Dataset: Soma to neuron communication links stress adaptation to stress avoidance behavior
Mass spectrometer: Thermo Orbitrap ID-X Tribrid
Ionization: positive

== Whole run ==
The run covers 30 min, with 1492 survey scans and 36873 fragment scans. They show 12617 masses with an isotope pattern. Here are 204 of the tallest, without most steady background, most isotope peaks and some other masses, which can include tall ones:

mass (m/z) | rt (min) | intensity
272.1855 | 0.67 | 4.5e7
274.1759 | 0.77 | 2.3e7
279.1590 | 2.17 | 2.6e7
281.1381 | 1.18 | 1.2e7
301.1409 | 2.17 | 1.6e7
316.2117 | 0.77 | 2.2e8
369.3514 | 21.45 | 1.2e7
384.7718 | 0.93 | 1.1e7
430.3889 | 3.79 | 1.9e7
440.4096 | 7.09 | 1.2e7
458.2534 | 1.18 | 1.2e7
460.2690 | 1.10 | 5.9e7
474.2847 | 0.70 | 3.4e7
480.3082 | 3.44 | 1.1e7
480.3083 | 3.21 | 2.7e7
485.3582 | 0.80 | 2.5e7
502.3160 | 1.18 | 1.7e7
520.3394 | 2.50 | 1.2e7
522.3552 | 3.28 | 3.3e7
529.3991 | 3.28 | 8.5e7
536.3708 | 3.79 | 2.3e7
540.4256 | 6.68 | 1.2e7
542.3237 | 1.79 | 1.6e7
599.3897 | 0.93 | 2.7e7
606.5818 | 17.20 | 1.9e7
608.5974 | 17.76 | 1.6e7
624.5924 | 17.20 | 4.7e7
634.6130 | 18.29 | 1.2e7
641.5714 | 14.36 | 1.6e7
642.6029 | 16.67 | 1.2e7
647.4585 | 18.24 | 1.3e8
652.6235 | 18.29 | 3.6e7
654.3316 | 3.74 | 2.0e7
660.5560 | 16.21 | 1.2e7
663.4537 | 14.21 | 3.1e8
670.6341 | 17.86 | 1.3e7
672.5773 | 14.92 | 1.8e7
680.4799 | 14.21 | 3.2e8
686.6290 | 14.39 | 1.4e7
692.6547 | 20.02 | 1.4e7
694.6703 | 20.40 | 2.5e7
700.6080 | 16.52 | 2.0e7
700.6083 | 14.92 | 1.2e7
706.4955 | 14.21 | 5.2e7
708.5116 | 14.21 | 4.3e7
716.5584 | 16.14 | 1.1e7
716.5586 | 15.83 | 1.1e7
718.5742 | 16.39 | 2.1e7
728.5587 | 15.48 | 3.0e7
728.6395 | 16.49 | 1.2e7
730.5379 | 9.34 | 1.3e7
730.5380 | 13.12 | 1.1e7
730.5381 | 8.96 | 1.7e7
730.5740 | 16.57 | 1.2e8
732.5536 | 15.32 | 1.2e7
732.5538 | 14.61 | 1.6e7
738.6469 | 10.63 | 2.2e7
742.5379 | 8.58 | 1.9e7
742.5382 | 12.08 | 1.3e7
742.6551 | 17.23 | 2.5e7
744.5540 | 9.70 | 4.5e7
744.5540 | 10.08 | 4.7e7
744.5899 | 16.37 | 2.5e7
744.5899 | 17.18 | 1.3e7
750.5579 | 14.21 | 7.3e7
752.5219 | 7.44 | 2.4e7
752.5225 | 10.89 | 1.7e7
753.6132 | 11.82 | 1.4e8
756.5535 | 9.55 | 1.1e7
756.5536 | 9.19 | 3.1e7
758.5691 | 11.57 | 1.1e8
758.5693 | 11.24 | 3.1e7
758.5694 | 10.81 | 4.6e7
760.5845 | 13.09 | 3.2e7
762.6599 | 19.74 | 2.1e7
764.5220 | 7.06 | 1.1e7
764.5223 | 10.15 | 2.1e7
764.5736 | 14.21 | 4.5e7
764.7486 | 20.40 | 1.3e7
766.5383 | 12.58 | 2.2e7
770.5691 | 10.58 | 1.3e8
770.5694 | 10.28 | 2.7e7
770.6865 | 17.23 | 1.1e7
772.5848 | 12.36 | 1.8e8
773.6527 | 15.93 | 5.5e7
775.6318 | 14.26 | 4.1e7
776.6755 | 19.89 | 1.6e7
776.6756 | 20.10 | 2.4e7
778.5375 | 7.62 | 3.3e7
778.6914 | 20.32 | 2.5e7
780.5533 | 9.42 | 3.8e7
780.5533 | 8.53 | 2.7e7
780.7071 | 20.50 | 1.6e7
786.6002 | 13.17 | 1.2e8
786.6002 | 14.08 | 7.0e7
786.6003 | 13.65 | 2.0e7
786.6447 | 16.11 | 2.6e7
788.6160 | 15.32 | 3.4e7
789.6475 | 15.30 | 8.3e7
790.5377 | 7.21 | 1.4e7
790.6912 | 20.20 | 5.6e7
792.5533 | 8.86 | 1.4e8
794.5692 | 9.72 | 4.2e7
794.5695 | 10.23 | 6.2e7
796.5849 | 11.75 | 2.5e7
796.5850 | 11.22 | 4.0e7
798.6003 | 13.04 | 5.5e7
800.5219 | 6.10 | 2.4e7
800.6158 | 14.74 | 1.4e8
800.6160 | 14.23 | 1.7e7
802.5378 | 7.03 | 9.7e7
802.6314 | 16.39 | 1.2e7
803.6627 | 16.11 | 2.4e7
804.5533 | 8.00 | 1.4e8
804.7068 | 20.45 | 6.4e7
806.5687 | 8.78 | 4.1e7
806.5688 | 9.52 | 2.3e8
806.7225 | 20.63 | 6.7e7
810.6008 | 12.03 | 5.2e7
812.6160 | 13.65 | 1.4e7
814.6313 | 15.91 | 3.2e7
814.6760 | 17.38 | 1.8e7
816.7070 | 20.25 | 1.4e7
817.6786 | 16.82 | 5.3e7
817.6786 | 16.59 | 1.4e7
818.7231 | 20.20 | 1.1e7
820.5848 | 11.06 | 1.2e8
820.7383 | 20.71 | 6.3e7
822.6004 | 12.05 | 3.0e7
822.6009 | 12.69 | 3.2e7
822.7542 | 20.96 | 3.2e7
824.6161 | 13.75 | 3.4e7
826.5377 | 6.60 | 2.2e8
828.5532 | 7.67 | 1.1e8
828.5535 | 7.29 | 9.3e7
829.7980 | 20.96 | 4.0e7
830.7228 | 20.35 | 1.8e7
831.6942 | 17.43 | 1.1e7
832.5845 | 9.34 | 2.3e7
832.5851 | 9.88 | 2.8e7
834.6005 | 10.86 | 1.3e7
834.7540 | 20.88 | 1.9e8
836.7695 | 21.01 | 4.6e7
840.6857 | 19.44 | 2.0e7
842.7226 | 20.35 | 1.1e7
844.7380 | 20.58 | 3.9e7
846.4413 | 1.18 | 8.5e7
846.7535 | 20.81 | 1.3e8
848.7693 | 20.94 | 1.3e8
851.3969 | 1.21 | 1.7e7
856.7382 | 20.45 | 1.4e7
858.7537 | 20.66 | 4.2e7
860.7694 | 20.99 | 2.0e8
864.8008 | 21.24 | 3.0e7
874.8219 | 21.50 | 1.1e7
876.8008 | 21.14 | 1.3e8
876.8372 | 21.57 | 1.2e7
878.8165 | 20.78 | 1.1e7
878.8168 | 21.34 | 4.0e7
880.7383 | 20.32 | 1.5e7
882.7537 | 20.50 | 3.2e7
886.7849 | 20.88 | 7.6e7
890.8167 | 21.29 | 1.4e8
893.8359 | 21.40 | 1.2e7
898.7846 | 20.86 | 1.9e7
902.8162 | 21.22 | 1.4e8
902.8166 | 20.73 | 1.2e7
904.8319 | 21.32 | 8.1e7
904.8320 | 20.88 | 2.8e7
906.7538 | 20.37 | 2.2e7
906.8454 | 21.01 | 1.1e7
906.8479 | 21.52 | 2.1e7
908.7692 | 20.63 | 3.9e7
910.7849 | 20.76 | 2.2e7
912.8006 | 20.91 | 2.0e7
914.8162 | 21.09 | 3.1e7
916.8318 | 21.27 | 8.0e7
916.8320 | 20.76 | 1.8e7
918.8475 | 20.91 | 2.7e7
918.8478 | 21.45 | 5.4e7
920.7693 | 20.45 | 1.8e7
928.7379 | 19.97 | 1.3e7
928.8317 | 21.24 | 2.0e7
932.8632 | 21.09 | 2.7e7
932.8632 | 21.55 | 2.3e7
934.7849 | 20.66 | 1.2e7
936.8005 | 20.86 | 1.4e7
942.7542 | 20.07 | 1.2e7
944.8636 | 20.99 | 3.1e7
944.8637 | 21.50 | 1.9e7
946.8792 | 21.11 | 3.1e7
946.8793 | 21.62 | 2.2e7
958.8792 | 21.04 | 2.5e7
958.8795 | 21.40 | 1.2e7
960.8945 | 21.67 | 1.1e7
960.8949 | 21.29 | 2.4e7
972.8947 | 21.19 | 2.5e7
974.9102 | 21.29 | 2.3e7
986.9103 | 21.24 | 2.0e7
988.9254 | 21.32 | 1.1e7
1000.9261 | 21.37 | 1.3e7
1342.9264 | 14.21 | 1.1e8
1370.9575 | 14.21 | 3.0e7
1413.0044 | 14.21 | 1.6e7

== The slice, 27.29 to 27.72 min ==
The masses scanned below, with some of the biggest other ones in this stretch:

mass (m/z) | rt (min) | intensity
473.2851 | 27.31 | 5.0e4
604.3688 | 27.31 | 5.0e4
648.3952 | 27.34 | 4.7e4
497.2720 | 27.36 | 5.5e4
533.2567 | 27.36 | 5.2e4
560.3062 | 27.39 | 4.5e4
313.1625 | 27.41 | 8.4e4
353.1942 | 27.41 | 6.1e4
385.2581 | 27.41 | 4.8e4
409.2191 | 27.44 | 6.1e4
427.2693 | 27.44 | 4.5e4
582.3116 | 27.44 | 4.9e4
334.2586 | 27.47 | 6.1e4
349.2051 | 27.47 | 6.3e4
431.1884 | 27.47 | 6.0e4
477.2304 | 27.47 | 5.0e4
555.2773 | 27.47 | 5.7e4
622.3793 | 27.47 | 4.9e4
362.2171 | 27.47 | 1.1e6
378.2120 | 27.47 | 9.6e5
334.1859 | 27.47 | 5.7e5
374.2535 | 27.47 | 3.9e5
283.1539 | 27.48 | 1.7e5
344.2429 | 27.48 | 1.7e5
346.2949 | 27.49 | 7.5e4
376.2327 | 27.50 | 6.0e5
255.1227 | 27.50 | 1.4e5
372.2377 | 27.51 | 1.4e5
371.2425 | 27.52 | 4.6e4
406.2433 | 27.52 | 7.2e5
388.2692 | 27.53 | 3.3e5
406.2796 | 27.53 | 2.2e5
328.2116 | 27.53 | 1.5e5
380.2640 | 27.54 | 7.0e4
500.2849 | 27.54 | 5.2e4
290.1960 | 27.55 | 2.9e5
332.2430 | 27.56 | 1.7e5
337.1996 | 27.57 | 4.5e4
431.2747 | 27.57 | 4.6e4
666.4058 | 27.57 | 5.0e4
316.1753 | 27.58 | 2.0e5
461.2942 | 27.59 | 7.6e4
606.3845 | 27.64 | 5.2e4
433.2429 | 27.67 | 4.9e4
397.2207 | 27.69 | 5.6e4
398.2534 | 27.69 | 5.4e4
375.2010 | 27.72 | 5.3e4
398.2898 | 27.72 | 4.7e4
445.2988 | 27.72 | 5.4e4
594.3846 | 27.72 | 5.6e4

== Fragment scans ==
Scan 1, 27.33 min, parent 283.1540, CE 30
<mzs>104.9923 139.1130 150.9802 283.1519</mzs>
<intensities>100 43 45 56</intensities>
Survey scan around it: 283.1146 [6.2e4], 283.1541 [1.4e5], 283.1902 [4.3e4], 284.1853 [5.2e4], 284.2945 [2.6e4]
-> Tentative composition C15H23O5+. Another ion of the same compound would help confirm this. Some main peaks are unassigned, so the spectrum may be mixed. The spectrum may be mixed.

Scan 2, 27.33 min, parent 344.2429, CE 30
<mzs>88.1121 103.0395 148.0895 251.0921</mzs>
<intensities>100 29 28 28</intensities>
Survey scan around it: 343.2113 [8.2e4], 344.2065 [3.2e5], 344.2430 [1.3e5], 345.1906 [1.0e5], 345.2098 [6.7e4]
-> Tentative composition C18H34NO5+. The spectrum may be mixed.
Peaks: 103.0395 C4H7O3+; 88.1121 C5H14N+

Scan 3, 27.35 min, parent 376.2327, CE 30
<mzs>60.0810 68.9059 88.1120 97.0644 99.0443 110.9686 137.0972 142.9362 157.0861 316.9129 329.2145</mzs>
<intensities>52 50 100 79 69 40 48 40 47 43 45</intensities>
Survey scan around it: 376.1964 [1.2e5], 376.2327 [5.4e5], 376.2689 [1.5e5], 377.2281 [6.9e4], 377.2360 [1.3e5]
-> Tentative composition C18H34NO7+. This scan alone may not settle the call.
Peaks: 157.0861 C8H13O3+; 99.0443 C5H7O2+; 97.0644 C6H9O+; 88.1120 C5H14N+; 60.0810 C3H10N+

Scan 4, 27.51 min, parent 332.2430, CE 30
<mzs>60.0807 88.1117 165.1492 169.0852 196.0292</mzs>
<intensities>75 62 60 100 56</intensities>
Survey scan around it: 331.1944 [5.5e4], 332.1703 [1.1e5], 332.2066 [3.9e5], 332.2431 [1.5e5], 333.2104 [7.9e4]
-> Tentative composition C17H34NO5+. The spectrum may be mixed.
Peaks: 169.0852 C9H13O3+; 88.1117 C5H14N+; 60.0807 C3H10N+

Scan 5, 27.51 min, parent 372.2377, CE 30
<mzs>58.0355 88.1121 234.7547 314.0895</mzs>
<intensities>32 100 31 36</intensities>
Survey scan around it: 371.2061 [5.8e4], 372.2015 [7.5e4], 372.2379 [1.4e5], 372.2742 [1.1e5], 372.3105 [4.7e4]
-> Tentative composition C19H34NO6+. The spectrum may be mixed.
Peaks: 88.1121 C5H14N+

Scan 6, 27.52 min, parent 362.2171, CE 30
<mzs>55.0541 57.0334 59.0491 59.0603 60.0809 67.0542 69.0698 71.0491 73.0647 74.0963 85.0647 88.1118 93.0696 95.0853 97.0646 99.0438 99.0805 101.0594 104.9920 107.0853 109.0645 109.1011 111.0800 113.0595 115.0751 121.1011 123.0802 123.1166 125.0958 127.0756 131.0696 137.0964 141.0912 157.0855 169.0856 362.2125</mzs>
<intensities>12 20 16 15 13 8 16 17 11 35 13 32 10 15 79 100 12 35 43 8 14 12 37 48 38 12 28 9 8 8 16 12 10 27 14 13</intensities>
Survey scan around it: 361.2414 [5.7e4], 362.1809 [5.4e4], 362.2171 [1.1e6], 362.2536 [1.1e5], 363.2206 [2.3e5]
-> Tentative composition C17H32NO7+.
Peaks: 362.2125 precursor; 169.0856 C9H13O3+ (loss of C8H19NO4); 157.0855 C8H13O3+; 141.0912 C8H13O2+; 137.0964 C9H13O+; 131.0696 C6H11O3+; 127.0756 C7H11O2+; 125.0958 C8H13O+; 123.1166 C9H15+; 123.0802 C8H11O+; 121.1011 C9H13+; 115.0751 C6H11O2+; 113.0595 C6H9O2+; 111.0800 C7H11O+; 109.1011 C8H13+; 109.0645 C7H9O+; 107.0853 C8H11+; 101.0594 C5H9O2+; 99.0805 C6H11O+; 99.0438 C5H7O2+; 97.0646 C6H9O+; 95.0853 C7H11+; 93.0696 C7H9+; 85.0647 C5H9O+; 73.0647 C4H9O+; 71.0491 C4H7O+; 69.0698 C5H9+; 67.0542 C5H7+; 59.0491 C3H7O+; 57.0334 C3H5O+; 55.0541 C4H7+

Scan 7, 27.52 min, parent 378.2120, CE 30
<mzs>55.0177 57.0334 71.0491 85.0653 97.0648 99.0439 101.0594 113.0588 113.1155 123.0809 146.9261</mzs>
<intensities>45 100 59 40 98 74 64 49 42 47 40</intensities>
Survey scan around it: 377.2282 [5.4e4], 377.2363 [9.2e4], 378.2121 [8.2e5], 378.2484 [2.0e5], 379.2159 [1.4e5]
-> C17H32NO8+; most likely C17H28O8 as [M+NH4]+. No structure assigned.
Peaks: 123.0809 C8H11O+; 113.0588 C6H9O2+; 101.0594 C5H9O2+; 99.0439 C5H7O2+; 97.0648 C6H9O+; 85.0653 C5H9O+; 71.0491 C4H7O+; 57.0334 C3H5O+; 55.0177 C3H3O+
Ranked candidates for C17H28O8 [M+NH4]+: C(OCC(COCC1CO1)(COCC1CO1)COCC1CO1)C1CO1 0.20; CCC(=O)OCC(COC(=O)CC)(COC(=O)CC)COC(=O)CC 0.05; none of these 0.75

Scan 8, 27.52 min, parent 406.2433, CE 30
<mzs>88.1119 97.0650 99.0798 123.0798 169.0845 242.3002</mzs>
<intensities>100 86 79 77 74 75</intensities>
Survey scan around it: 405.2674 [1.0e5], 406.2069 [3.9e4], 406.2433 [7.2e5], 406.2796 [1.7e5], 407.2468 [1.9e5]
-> Tentative composition C19H36NO8+. This scan alone may not settle the call.
Peaks: 123.0798 C8H11O+; 99.0798 C6H11O+; 97.0650 C6H9O+

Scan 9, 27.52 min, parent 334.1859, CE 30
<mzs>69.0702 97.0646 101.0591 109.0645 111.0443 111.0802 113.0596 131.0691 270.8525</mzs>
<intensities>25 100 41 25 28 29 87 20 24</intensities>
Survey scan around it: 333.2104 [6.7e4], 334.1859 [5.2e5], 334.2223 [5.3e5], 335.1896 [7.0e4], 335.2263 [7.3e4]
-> C15H28NO7+; most likely C15H24O7 as [M+NH4]+. No structure assigned. The spectrum may be mixed.
Peaks: 131.0691 C6H11O3+; 113.0596 C6H9O2+; 111.0802 C7H11O+; 111.0443 C6H7O2+; 109.0645 C7H9O+; 101.0591 C5H9O2+; 97.0646 C6H9O+; 69.0702 C5H9+

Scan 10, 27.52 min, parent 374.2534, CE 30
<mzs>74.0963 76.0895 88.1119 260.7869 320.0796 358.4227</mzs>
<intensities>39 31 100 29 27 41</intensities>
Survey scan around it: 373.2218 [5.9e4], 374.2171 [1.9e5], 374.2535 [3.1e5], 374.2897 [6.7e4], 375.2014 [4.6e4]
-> Tentative composition C19H36NO6+. This scan alone may not settle the call. The spectrum may be mixed.
Peaks: 88.1119 C5H14N+; 74.0963 C4H12N+

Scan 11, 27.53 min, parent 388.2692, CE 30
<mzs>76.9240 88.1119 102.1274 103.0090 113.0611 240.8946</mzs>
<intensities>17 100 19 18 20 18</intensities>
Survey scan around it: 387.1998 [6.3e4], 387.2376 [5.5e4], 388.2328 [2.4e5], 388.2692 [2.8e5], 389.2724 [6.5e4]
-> Tentative composition C20H38NO6+. This scan alone may not settle the call. The spectrum may be mixed.
Peaks: 102.1274 C6H16N+; 88.1119 C5H14N+

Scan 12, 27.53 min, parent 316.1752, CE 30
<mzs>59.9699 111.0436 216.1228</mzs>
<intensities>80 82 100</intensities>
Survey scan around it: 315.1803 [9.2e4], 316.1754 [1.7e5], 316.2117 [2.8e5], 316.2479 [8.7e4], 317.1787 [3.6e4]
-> Tentative composition C15H26NO6+. This scan alone may not settle the call. The spectrum may be mixed.
Peaks: 216.1228 C10H18NO4+ (loss of C5H8O2); 111.0436 C6H7O2+

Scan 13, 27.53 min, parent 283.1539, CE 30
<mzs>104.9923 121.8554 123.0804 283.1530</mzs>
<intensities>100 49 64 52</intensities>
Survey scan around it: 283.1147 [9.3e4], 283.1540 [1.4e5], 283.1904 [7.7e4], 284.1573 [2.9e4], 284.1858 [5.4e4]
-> The ion is C15H23O5+. May be an in-source fragment. Some main peaks are unassigned, so the spectrum may be mixed. The spectrum may be mixed.

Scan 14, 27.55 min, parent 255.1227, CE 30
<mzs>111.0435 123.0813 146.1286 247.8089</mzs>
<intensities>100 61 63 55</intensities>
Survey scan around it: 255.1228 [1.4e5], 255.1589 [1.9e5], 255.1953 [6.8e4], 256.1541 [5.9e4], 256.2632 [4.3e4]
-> The ion is C13H19O5+. Another ion of the same compound would help confirm this. The spectrum may be mixed.

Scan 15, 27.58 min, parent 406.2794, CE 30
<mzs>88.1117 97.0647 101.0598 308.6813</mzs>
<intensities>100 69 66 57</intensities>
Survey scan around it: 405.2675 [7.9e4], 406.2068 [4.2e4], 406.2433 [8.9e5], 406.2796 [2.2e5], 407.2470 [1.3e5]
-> Tentative composition C20H40NO7+. This scan alone may not settle the call. The spectrum may be mixed.
Peaks: 101.0598 C5H9O2+; 97.0647 C6H9O+; 88.1117 C5H14N+

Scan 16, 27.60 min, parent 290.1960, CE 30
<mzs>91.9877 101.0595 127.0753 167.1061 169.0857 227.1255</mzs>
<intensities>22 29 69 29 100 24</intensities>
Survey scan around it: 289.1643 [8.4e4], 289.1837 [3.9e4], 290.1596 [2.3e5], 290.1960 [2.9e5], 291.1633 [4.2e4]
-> Tentative composition C14H28NO5+. This scan alone may not settle the call. Some main peaks are unassigned, so the spectrum may be mixed. The spectrum may be mixed.

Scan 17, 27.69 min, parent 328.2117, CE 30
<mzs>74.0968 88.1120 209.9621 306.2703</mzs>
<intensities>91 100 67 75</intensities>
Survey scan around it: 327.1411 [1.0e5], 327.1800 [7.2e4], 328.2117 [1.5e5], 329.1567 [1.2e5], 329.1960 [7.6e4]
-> The ion is C17H30NO5+.
Peaks: 88.1120 C5H14N+; 74.0968 C4H12N+

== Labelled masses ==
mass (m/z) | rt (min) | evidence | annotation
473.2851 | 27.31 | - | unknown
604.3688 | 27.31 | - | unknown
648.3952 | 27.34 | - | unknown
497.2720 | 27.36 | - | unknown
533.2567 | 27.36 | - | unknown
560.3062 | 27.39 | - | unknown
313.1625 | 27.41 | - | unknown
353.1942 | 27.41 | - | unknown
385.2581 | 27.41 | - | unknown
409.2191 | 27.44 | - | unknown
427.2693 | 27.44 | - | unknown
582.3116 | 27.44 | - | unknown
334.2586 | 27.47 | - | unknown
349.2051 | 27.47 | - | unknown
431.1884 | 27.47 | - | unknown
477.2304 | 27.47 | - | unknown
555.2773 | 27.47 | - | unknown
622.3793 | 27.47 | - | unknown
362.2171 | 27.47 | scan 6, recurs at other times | tentatively C17H32NO7+ (perhaps background, or a peak's tail)
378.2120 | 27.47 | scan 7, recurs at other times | probably C17H28O8 [M+NH4]+ (perhaps background, or a peak's tail)
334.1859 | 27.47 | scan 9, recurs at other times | probably C15H24O7 [M+NH4]+ (the spectrum may be mixed) (perhaps background, or a peak's tail)
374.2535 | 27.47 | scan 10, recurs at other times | tentatively C19H36NO6+ (the spectrum may be mixed) (perhaps background, or a peak's tail)
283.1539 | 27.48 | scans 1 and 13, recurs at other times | tentatively C15H23O5+ (the spectrum may be mixed) (perhaps background, or a peak's tail)
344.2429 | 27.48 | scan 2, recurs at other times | tentatively C18H34NO5+ (the spectrum may be mixed) (perhaps background, or a peak's tail)
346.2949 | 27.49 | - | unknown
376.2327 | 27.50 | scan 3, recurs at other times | tentatively C18H34NO7+ (perhaps background, or a peak's tail)
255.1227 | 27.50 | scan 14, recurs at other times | probably C13H19O5+ (the spectrum may be mixed) (perhaps background, or a peak's tail)
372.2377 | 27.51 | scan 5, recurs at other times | tentatively C19H34NO6+ (the spectrum may be mixed) (perhaps background, or a peak's tail)
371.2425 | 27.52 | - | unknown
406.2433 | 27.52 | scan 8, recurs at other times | tentatively C19H36NO8+ (perhaps background, or a peak's tail)
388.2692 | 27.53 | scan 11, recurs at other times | tentatively C20H38NO6+ (the spectrum may be mixed) (perhaps background, or a peak's tail)
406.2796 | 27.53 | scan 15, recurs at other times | tentatively C20H40NO7+ (the spectrum may be mixed) (perhaps background, or a peak's tail)
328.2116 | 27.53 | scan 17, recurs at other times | C17H30NO5+ (perhaps background, or a peak's tail)
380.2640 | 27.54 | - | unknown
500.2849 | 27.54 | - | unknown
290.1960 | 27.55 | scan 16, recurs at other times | tentatively C14H28NO5+ (the spectrum may be mixed) (perhaps background, or a peak's tail)
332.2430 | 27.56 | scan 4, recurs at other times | tentatively C17H34NO5+ (the spectrum may be mixed) (perhaps background, or a peak's tail)
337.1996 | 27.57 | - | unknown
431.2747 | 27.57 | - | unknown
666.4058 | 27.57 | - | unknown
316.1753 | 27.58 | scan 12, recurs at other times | tentatively C15H26NO6+ (the spectrum may be mixed) (perhaps background, or a peak's tail)
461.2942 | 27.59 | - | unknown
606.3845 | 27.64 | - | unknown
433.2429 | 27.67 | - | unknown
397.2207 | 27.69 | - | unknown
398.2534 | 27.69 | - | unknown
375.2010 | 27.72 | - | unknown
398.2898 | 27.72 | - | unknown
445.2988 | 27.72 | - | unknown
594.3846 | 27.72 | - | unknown